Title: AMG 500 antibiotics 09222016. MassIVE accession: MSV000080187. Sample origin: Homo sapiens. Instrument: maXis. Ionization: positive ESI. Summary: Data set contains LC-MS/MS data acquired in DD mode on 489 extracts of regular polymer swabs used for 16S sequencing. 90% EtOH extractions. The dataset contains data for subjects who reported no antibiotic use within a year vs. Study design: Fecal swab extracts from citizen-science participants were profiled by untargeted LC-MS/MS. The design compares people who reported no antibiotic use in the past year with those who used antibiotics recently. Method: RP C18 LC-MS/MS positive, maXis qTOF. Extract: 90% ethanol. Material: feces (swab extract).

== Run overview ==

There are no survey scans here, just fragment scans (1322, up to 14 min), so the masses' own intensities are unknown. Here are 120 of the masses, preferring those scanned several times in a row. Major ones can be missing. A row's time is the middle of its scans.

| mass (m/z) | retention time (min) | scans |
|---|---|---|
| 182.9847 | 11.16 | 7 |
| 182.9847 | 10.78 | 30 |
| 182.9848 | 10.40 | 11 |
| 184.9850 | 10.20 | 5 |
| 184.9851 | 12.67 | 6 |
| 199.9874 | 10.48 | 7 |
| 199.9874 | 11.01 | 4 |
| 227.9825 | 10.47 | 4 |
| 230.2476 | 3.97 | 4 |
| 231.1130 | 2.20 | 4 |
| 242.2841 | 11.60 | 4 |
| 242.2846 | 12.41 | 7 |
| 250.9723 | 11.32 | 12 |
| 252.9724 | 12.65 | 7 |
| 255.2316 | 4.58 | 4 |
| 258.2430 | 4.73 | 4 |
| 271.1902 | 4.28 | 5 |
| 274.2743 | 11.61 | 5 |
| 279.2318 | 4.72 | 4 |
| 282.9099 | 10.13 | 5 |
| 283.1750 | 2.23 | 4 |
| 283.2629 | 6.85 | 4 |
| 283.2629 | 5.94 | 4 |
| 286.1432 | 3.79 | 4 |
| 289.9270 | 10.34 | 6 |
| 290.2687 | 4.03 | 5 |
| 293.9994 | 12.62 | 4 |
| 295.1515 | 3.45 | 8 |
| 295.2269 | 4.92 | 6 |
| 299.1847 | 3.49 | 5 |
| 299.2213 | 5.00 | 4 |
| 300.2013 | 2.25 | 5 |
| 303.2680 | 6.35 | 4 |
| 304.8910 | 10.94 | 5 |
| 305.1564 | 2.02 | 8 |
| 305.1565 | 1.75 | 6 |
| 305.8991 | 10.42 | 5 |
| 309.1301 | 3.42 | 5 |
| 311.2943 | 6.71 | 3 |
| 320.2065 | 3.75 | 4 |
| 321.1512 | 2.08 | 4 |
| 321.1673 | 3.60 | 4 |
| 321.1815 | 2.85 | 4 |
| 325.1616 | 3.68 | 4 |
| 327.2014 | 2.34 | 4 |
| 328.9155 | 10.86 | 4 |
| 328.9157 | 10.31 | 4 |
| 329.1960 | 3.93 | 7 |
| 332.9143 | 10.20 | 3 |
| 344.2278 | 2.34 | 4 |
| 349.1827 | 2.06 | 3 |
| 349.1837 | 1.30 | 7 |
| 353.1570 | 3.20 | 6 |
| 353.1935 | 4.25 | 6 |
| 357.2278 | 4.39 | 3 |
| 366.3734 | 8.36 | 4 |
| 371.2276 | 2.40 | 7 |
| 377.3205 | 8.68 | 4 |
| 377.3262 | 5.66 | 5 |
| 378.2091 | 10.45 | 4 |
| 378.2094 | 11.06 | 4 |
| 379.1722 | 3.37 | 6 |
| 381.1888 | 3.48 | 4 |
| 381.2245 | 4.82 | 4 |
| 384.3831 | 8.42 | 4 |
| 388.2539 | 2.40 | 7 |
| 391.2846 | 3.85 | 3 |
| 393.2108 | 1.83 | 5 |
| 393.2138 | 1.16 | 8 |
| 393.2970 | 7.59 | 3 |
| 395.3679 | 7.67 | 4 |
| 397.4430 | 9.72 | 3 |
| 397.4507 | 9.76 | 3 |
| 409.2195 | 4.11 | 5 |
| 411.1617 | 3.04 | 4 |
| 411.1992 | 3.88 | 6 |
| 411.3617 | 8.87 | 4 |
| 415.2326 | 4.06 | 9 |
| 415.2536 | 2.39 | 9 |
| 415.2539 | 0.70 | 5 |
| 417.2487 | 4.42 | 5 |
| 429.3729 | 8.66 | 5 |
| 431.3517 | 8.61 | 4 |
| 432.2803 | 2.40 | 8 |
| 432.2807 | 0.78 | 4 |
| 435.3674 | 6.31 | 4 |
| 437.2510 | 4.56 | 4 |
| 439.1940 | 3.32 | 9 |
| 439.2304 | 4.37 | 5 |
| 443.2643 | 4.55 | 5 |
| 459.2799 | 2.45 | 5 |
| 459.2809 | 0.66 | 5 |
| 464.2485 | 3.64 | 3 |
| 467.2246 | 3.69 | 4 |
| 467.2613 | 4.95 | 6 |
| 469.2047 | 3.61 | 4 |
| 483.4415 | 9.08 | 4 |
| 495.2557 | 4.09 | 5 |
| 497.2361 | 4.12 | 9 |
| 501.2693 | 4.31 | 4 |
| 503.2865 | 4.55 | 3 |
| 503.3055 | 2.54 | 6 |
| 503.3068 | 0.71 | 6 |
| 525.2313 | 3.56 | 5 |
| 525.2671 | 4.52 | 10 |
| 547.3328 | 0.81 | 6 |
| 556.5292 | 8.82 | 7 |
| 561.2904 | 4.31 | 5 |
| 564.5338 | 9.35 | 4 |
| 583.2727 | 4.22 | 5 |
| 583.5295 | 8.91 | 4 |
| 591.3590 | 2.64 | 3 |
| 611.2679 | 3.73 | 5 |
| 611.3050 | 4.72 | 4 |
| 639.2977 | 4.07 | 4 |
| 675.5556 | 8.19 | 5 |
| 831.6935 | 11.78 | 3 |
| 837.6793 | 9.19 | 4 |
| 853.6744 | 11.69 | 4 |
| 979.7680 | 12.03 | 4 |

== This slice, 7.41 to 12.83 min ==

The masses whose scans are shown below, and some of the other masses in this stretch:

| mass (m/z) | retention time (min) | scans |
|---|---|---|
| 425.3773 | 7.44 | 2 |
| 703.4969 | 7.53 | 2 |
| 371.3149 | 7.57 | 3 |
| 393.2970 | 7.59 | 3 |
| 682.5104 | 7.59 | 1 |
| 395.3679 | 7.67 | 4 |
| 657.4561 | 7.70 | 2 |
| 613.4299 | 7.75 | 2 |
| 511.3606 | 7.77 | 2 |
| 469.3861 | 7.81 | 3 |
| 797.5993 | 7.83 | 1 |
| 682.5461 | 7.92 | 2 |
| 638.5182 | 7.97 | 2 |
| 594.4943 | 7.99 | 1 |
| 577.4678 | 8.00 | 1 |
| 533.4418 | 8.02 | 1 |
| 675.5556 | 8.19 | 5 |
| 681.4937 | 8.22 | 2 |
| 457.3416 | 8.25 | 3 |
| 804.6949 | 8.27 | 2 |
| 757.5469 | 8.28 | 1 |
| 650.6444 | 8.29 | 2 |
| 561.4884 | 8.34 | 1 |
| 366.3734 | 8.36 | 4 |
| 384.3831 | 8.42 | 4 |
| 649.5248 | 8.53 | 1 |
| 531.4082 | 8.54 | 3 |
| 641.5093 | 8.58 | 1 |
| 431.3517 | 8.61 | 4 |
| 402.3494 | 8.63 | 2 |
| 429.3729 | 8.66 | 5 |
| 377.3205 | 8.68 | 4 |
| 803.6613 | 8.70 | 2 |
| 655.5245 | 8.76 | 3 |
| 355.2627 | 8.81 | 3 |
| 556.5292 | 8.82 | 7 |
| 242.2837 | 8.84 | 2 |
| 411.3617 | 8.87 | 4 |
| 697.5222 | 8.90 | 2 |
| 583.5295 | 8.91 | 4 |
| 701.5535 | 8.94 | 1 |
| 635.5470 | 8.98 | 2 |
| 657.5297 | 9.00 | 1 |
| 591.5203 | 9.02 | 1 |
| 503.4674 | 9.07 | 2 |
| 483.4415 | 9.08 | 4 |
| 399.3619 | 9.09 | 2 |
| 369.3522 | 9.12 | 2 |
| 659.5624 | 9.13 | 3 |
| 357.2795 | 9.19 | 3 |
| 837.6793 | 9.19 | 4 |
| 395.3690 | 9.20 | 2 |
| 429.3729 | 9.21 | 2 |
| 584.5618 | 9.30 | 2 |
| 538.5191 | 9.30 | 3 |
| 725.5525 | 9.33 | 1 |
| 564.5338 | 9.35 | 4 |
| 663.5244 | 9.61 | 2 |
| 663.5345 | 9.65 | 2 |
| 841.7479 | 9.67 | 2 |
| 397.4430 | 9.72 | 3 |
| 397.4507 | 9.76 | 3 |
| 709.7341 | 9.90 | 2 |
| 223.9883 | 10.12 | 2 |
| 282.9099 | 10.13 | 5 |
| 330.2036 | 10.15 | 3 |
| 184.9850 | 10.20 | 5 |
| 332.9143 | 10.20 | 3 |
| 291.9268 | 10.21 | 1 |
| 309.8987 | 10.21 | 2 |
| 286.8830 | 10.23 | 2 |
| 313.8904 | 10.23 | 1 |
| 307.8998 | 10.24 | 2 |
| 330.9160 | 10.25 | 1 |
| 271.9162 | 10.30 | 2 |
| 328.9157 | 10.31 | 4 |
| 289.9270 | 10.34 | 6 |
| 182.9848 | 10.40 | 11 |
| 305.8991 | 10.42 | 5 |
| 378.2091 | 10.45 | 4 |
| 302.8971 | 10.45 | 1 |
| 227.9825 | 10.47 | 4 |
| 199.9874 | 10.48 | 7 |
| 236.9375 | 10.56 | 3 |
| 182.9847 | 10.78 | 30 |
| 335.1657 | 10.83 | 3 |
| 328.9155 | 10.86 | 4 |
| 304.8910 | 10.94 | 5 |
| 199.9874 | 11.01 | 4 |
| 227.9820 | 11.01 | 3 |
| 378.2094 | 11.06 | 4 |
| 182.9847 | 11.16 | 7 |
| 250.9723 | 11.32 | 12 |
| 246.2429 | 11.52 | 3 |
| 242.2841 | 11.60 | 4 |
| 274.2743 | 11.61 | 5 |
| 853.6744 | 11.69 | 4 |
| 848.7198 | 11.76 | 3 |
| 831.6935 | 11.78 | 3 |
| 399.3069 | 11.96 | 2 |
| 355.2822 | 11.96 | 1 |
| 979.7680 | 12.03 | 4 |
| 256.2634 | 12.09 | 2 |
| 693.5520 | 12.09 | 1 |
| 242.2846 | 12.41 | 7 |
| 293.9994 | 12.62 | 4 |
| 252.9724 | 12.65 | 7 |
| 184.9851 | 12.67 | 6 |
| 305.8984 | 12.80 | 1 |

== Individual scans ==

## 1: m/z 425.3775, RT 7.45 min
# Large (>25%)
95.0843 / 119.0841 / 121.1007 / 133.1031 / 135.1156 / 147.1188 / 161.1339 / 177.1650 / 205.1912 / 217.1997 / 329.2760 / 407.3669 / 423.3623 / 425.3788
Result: Fragments with one fitting formula: 135.1156 C10H15+, 121.1007 C9H13+, 95.0843 C7H11+.

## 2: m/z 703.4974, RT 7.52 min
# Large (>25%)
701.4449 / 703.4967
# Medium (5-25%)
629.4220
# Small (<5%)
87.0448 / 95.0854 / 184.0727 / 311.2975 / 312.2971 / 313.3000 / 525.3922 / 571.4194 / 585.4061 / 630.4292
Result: Best ion formula, uncertain: C36H72NaO11+. This ion alone may not settle the call.

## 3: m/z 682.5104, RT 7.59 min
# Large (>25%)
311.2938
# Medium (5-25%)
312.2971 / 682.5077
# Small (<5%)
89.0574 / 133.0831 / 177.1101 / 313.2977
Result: Best ion formula, uncertain: C35H72NO11+. Estimated probability 0.50.
Structure candidates for C35H68O11 [M+NH4]+, most likely first:
  12% CCCCCCCCCCCCCCCCCC(=O)OCCOCCOCCOCCOCCOCCOCCOCC(=O)OC
  6% CCCCCCCCCCCCCCCCCC(=O)OCCOCCOCCOCCOCCOCCOCCOCCC(=O)O
  5% CCCCCCCCCCCCCCCCCC(=O)OCCOCCOCCOCCOCCOCCOCCOCCOC=O (in silico)
  77% none of these
Fragment ions:
  311.2938: C20H39O2+
  682.5077: precursor

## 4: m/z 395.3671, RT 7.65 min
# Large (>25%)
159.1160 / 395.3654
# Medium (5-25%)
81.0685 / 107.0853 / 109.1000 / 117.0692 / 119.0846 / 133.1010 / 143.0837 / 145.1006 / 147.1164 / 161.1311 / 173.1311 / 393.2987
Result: Best ion formula, uncertain: C29H47+. Estimated probability 0.88. Class: Steroids and steroid derivatives.
Structure candidates, most likely first:
  19% Ikshusterol, CCC(CCC(C)C1CCC2C3C(O)C=C4CC(O)CCC4(C)C3CCC12C)C(C)C as [M+H-2H2O]+
  4% Stigmast-4-ene-3,6-diol, CCC(CCC(C)C1CCC2C3CC(O)C4=CC(O)CCC4(C)C3CCC12C)C(C)C as [M+H-2H2O]+
  4% CCC(CCC(C)C1CCC2C3C=CC4=CC=CCC4(C)C3CCC12C)C(C)C as [M+H]+
  73% none of these
Fragment ions:
  81.0685: C6H9+
  107.0853: C8H11+
  109.1000: C8H13+
  117.0692: C9H9+
  119.0846: C9H11+
  133.1010: C10H13+
  143.0837: C11H11+
  145.1006: C11H13+
  147.1164: C11H15+
  159.1160: C12H15+
  161.1311: C12H17+
  173.1311: C13H17+
  395.3654: precursor

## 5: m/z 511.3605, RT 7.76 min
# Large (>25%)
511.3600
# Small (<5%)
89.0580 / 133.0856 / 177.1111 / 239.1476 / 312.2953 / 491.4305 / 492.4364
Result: Ion formula C27H52NaO7+; adduct and structure open. This ion alone may not settle the call.

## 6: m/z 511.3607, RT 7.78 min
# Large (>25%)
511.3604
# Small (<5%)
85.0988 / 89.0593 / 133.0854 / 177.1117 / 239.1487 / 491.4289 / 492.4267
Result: Ion C27H52NaO7+, likely [M+Na]+ of C27H52O7; structure open. This ion alone may not settle the call. Estimated probability 0.82.

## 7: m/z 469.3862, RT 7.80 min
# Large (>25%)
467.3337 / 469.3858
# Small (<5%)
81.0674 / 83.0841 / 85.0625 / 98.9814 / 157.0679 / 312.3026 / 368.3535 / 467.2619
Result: Best ion formula, uncertain: C26H54NaO5+. This ion alone may not settle the call.

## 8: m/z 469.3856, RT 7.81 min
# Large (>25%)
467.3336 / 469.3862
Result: Ion formula C26H54NaO5+; adduct and structure open. This ion alone may not settle the call.

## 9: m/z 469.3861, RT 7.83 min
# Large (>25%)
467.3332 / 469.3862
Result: Ion formula C26H54NaO5+; adduct and structure open. This ion alone may not settle the call.

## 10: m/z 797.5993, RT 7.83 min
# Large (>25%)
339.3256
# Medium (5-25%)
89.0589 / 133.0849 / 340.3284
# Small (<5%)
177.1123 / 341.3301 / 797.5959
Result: Fragments with one fitting formula: 133.0849 C6H13O3+, 89.0589 C4H9O2+.

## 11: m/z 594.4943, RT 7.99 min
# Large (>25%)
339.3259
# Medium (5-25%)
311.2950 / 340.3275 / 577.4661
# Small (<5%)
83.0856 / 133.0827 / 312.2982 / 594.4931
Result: Ion C32H68NO8+, likely [M+NH4]+ of C32H64O8; structure open. Much of the strong signal is not assigned to this ion.

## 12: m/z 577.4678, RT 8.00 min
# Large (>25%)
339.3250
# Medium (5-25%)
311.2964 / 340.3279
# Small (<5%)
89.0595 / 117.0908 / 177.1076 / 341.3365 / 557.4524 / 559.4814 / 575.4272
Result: Comes out with scan 11, and the two masses fit one molecule, C32H64O8, as [M+NH4]+ there and [M+H]+ here. So this ion is probably C32H65O8+.
Fragment ions:
  339.3250: C22H43O2+

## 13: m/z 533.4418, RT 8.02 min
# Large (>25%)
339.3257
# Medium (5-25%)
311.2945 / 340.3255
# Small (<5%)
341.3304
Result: Best ion formula, uncertain: C30H61O7+. This scan alone may not settle the call.

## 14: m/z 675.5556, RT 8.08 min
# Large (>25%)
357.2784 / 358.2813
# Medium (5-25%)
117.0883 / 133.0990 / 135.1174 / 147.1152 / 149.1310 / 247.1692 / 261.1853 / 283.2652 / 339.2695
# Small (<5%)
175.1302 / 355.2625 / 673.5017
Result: Fragments with one fitting formula: 149.1310 C11H17+, 147.1152 C11H15+.

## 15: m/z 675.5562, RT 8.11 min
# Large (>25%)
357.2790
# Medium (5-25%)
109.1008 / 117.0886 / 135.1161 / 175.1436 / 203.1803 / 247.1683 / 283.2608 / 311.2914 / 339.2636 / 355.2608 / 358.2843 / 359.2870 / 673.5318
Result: Best ion formula, uncertain: C42H75O6+. This scan alone may not settle the call.

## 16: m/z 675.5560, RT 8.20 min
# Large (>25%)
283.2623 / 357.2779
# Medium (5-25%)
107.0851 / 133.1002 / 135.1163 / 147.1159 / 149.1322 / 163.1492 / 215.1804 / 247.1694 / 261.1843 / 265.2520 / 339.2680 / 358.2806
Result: Ion C42H75O6+, likely [M+H]+ of C42H74O6; structure open. Estimated probability 0.88. Class: Steroids and steroid derivatives.
Structure candidates for C42H74O6 [M+H]+, most likely first:
  8% CCCCCCC(O)CCCCCCCCCCC(=O)OC1CCC2(C)C(CCC3C2CC(O)C2(C)C(C(C)CCC(=O)O)CCC32)C1 (in silico)
  6% CCCCCCC(O)CCCCCCCCCCC(=O)OC1CCC2(C)C(C1)CC(O)C1C2CCC2(C)C(C(C)CCC(=O)O)CCC12 (in silico)
  86% none of these
Fragment ions:
  107.0851: C8H11+
  133.1002: C10H13+
  135.1163: C10H15+
  147.1159: C11H15+
  149.1322: C11H17+
  261.1843: C17H25O2+
  265.2520: C18H33O+
  283.2623: C18H35O2+
  357.2779: C24H37O2+

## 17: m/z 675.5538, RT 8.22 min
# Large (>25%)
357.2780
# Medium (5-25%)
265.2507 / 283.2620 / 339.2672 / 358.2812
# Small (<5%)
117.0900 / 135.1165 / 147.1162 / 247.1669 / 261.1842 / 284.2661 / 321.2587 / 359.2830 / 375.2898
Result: Ion C42H75O6+, likely [M+H]+ of C42H74O6; structure open. Estimated probability 0.89. Class: Steroids and steroid derivatives.
Structure candidates for C42H74O6 [M+H]+, most likely first:
  8% CCCCCCC(O)CCCCCCCCCCC(=O)OC1CCC2(C)C(CCC3C2CC(O)C2(C)C(C(C)CCC(=O)O)CCC32)C1 (in silico)
  6% CCCCCCC(O)CCCCCCCCCCC(=O)OC1CCC2(C)C(C1)CC(O)C1C2CCC2(C)C(C(C)CCC(=O)O)CCC12 (in silico)
  86% none of these
Fragment ions:
  265.2507: C18H33O+
  283.2620: C18H35O2+
  339.2672: C24H35O+
  357.2780: C24H37O2+

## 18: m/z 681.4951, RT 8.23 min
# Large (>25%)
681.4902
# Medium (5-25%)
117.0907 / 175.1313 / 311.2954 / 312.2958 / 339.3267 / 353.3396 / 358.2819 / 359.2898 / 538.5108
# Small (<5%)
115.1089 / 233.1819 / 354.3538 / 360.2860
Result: Fragments with one fitting formula: 117.0907 C6H13O2+.

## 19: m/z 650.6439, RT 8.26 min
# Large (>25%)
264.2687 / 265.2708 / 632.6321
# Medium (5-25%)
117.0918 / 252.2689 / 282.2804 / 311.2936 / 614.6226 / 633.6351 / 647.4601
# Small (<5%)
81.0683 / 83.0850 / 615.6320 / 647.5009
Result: Ion formula C42H84NO3+; adduct and structure open. This scan alone may not settle the call.

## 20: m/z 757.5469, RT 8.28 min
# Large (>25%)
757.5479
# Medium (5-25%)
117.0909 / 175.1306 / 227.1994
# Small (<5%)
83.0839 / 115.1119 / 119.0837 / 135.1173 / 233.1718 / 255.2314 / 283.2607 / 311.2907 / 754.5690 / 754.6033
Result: Fragments with one fitting formula: 117.0909 C6H13O2+.

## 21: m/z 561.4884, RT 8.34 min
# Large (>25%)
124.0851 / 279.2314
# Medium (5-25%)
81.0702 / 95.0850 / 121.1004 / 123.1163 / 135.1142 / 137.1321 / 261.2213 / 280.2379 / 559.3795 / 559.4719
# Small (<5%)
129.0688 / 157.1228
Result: Best ion formula, uncertain: C36H65O4+. Estimated probability 0.69.
Fragment ions:
  81.0702: C6H9+
  95.0850: C7H11+
  121.1004: C9H13+
  123.1163: C9H15+
  129.0688: C10H9+
  137.1321: C10H17+
  279.2314: C18H31O2+

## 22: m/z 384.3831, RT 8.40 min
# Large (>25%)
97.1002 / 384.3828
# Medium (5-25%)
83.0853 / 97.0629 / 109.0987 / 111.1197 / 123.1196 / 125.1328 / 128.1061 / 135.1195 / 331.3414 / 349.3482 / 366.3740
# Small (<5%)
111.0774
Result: Best ion formula, uncertain: C24H50NO2+.

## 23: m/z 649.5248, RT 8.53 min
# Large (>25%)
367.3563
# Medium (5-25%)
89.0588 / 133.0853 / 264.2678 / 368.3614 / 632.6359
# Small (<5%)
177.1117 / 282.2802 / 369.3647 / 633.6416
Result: Fragments with one fitting formula: 133.0853 C6H13O3+, 89.0588 C4H9O2+. Tentative formulas, best first: C37H69N4O5+, score 0.18.

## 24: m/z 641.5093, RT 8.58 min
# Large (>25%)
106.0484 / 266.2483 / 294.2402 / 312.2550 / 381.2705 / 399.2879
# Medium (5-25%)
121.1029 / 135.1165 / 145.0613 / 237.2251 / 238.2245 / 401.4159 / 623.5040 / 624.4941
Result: Best ion formula, uncertain: C36H69N2O7+. The call may need more than this one scan. Estimated probability 0.64.
Structure candidates for C36H68N2O7 [M+H]+, most likely first:
  7% CC(C)CCCCCCCCCCCC(=O)OC(CCCCCCCCCCC(C)C)CC(=O)NCC(=O)NC(CO)C(=O)O
  6% NAGlySer 15:0/16:0, CCCCCCCCCCCCCCC(=O)OC(CCCCCCCC)CCCCCCC(=O)NCC(=O)NC(CO)C(=O)O
  5% Topostin D (D640), CCCCCCCCCCCCCC(CC(=O)NCC(=O)NC(CO)C(=O)O)OC(=O)CCCCCCCCCCCC(C)C
  82% none of these
Fragment ions:
  106.0484: C3H8NO3+
  135.1165: C10H15+
  294.2402: C18H32NO2+
  312.2550: C21H32N2+•

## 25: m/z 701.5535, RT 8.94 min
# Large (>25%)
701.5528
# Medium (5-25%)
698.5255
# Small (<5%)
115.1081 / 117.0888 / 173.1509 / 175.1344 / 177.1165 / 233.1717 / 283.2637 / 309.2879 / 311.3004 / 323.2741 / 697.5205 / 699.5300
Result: No annotation.

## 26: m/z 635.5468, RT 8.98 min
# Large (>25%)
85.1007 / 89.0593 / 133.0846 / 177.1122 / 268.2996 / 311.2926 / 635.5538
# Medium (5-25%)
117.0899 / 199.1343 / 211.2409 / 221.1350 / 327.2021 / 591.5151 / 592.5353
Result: Fragments with one fitting formula: 89.0593 C4H9O2+, 85.1007 C6H13+. Commonly read as 89.0593 (polyethylene glycol unit), though other structures fit.

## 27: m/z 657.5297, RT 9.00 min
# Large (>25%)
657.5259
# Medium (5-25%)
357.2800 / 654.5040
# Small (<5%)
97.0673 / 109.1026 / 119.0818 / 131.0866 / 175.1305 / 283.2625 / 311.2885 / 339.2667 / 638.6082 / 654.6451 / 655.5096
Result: Unknown.

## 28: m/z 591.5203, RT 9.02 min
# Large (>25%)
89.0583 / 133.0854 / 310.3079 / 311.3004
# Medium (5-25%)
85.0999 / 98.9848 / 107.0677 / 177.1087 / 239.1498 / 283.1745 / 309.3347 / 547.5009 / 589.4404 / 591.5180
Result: Fragments with one fitting formula: 133.0854 C6H13O3+. Commonly read as 133.0854 (polyethylene glycol unit), though other structures fit.

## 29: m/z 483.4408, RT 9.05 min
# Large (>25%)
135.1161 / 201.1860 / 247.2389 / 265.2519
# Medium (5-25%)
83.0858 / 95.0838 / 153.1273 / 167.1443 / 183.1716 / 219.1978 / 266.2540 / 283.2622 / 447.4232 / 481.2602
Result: Best ion formula, uncertain: C30H59O4+. This scan alone may not settle the call.

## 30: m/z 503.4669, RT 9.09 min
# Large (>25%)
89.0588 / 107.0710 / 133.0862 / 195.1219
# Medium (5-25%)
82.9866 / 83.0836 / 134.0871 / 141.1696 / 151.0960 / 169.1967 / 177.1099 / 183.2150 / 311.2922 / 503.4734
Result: Best ion formula, uncertain: C30H63O5+.

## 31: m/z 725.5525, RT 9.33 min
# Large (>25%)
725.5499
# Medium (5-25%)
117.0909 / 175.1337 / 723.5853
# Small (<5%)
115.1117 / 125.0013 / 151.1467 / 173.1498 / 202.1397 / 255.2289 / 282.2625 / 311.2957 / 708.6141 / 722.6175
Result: Fragments with one fitting formula: 151.1467 C11H19+, 117.0909 C6H13O2+, 115.1117 C7H15O+.

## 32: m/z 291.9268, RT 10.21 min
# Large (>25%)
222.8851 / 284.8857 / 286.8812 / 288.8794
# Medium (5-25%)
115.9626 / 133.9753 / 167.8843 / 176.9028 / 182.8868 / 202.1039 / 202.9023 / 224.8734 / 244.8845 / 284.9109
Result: Likely inorganic or metal-containing ion. Estimated probability 0.65.

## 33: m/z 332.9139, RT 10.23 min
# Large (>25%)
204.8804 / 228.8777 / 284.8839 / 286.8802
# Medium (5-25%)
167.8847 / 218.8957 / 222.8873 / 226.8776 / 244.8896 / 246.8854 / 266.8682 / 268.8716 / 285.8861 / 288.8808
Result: Likely inorganic or metal-containing ion. Estimated probability 0.80.

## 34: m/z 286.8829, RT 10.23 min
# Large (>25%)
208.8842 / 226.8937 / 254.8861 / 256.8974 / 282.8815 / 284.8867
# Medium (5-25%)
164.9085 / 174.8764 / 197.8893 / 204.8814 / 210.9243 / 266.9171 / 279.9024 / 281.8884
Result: Likely inorganic or metal-containing ion. Estimated probability 0.65.

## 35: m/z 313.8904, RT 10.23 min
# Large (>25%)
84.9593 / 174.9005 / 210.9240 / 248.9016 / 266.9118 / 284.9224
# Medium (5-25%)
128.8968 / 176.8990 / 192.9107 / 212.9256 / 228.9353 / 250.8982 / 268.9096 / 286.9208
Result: Likely inorganic or metal-containing ion. Estimated probability 0.80.

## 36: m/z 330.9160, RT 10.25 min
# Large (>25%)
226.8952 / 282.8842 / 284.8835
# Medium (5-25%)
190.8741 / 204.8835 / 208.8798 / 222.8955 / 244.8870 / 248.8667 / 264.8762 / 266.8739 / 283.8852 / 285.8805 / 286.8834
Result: Likely inorganic or metal-containing ion. Estimated probability 0.80.

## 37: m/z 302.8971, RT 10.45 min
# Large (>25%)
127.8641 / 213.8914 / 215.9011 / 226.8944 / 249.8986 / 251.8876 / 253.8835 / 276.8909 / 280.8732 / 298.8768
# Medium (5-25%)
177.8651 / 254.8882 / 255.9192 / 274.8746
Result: Likely inorganic or metal-containing ion. Estimated probability 0.65.

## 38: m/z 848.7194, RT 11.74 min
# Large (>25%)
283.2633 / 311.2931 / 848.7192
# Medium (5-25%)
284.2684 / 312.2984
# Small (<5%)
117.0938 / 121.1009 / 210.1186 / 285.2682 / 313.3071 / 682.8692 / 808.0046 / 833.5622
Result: [M+NH4]+ of C48H94O10; a weak lead is CCCCCCCCCCCCCCCCCC(=O)OCCOCCOCCOCCOCCOCCOCCOC(=O)CCCCCCCCCCCCCCC or something close to it.

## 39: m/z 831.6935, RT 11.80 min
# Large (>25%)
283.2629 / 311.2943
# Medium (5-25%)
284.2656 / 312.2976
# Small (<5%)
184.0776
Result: Appears at about the same time as scan 38, and the two masses fit one molecule, C48H94O10, as [M+NH4]+ there and [M+H]+ here. That would make the ion C48H95O10+.

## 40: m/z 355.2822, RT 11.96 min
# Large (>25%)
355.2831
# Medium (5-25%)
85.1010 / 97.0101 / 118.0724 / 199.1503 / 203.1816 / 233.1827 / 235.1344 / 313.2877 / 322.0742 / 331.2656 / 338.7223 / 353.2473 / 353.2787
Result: Best ion formula, uncertain: C21H39O4+. This scan alone may not settle the call.

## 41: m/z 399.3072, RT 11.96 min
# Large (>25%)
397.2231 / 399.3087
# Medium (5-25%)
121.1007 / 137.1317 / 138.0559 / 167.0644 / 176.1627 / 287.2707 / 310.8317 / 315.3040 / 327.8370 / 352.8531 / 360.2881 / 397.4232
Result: Fragments with one fitting formula: 137.1317 C10H17+, 121.1007 C9H13+.

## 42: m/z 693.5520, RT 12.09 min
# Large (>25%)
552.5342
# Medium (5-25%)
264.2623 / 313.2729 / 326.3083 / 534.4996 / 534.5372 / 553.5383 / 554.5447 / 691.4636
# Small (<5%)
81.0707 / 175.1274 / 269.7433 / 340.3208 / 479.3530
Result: Likely the lipid PE-Cer 35:0;O3 (C37H77N2O7P, [M+H]+). This scan alone may not settle the call. Estimated probability 0.71.
Fragment ions:
  313.2729: C19H37O3+
  534.4996: C31H69NO3P+
  552.5342: C35H70NO3+

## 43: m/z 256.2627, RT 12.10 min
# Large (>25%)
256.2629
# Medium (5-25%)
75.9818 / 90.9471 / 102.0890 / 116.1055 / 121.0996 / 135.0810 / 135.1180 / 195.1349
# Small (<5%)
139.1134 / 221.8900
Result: Ion formula C16H34NO+; adduct and structure open. This scan alone may not settle the call.

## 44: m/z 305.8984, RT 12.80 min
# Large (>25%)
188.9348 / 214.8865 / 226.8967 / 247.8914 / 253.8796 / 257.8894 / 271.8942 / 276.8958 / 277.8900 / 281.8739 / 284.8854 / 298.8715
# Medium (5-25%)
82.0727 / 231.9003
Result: Likely inorganic or metal-containing ion. Estimated probability 0.65.

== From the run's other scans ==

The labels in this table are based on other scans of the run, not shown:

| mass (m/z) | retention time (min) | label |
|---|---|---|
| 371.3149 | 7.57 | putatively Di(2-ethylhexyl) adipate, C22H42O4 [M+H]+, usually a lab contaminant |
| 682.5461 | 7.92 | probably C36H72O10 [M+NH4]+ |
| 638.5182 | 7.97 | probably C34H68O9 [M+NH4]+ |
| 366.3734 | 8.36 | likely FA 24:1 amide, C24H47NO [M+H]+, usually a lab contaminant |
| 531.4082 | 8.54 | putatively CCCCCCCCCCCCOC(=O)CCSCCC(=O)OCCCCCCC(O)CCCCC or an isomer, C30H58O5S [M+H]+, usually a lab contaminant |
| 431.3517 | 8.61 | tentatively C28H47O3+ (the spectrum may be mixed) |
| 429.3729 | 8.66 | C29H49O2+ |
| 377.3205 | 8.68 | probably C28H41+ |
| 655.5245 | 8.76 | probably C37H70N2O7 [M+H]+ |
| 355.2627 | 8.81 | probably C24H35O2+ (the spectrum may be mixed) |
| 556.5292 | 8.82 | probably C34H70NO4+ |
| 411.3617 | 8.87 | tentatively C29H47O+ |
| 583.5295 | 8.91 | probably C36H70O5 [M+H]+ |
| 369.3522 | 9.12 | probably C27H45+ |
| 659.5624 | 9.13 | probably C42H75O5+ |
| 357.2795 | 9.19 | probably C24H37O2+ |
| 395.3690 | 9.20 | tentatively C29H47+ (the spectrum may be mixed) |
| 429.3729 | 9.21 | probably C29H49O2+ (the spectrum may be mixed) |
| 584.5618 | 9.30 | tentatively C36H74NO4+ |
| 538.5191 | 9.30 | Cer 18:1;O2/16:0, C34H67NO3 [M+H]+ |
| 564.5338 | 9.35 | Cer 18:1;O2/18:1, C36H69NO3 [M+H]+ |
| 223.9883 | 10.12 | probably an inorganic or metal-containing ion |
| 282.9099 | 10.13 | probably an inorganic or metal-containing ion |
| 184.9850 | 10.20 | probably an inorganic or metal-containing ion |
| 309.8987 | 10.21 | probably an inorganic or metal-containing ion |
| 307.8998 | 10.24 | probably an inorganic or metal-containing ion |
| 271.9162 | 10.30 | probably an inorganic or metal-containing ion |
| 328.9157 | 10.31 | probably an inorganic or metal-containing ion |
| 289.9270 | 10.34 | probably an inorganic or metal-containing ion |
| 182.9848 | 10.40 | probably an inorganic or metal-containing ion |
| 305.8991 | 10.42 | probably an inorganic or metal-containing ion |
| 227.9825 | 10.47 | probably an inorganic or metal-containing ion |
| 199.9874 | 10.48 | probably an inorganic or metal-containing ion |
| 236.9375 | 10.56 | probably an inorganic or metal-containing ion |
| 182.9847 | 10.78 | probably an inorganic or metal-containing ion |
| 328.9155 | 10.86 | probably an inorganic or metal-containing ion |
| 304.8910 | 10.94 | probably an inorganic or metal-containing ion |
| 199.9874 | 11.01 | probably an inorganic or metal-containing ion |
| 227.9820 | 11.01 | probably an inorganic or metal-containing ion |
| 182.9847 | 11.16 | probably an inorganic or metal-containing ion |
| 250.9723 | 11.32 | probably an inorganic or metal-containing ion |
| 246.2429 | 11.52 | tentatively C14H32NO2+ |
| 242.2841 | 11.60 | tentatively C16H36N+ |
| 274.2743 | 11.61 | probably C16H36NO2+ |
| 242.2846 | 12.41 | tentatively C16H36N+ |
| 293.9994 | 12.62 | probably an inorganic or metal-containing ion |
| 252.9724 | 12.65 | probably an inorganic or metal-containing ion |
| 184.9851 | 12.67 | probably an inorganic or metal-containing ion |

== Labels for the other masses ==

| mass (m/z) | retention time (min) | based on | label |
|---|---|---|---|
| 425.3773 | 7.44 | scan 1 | unknown |
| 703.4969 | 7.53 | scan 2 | tentatively C36H72NaO11+ |
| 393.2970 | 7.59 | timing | probably [M+Na]+ of the molecule that gives 371.3149 (putatively Di(2-ethylhexyl) adipate), usually a lab contaminant |
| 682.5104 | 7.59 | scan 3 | tentatively C35H72NO11+ |
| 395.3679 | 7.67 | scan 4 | tentatively C29H47+ |
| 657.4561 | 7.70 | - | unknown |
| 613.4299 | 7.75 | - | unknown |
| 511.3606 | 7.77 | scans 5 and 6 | probably C27H52O7 [M+Na]+ |
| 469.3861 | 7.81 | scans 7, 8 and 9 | tentatively C26H54NaO5+ |
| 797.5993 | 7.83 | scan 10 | unknown |
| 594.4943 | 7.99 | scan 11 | probably C32H64O8 [M+NH4]+ (the spectrum may be mixed) |
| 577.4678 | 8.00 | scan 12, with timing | probably [M+H]+ of the molecule that gives 594.4943 (C32H64O8) |
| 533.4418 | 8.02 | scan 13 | tentatively C30H61O7+ |
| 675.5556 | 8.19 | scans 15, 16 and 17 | probably C42H74O6 [M+H]+ |
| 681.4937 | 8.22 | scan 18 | unknown |
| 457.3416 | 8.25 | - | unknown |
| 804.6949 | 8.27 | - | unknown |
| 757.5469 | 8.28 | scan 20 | unknown |
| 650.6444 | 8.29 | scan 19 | probably C42H84NO3+ |
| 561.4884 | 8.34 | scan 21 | tentatively C36H65O4+ |
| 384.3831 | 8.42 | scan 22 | tentatively C24H50NO2+ |
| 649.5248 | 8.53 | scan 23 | unknown |
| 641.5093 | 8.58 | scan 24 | tentatively C36H69N2O7+ |
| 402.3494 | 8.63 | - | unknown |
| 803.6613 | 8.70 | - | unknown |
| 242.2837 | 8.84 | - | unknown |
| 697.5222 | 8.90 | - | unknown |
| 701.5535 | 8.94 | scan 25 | unknown |
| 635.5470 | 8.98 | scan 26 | unknown |
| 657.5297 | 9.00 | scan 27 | unknown |
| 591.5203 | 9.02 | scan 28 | unknown |
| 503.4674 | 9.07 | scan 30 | tentatively C30H63O5+ |
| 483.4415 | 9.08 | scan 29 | tentatively C30H59O4+ |
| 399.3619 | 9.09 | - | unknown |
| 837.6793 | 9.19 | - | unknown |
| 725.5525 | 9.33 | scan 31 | unknown |
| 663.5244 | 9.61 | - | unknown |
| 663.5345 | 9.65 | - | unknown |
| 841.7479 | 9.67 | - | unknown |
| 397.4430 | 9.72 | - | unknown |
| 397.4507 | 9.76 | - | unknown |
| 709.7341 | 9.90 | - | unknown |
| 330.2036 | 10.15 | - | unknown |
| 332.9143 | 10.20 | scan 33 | probably an inorganic or metal-containing ion |
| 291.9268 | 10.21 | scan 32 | probably an inorganic or metal-containing ion |
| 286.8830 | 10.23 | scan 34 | probably an inorganic or metal-containing ion |
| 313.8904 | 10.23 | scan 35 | probably an inorganic or metal-containing ion |
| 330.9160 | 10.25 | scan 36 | probably an inorganic or metal-containing ion |
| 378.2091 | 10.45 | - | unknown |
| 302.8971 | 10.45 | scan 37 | probably an inorganic or metal-containing ion |
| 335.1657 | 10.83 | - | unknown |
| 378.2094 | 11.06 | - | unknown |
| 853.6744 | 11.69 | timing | probably [M+Na]+ of the molecule that gives 848.7198 (C48H94O10), usually a lab contaminant |
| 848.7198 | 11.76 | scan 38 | tentatively CCCCCCCCCCCCCCCCCC(=O)OCCOCCOCCOCCOCCOCCOCCOC(=O)CCCCCCCCCCCCCCC or an isomer, C48H94O10 [M+NH4]+, usually a lab contaminant |
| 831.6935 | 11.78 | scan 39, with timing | probably [M+H]+ of the molecule that gives 848.7198 (C48H94O10), usually a lab contaminant |
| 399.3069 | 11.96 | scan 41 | unknown |
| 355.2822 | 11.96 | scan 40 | tentatively C21H39O4+ |
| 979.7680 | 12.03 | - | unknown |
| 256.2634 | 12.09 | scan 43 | probably C16H34NO+ |
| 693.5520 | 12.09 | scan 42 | likely PE-Cer 35:0;O3, C37H77N2O7P [M+H]+ |
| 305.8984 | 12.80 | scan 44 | probably an inorganic or metal-containing ion |

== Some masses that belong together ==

- At 7.57 min, 2 masses probably come from one molecule, putatively Di(2-ethylhexyl) adipate (C22H42O4), usually a lab contaminant: 371.3149 [M+H]+ and 393.2970 [M+Na]+.
- At 7.99 min, 2 masses probably come from one molecule, C32H64O8: 594.4943 [M+NH4]+ and 577.4678 [M+H]+.
- At 11.76 min, 3 masses probably come from one molecule, tentatively CCCCCCCCCCCCCCCCCC(=O)OCCOCCOCCOCCOCCOCCOCCOC(=O)CCCCCCCCCCCCCCC or an isomer (C48H94O10), usually a lab contaminant: 848.7198 [M+NH4]+, 831.6935 [M+H]+ and 853.6744 [M+Na]+.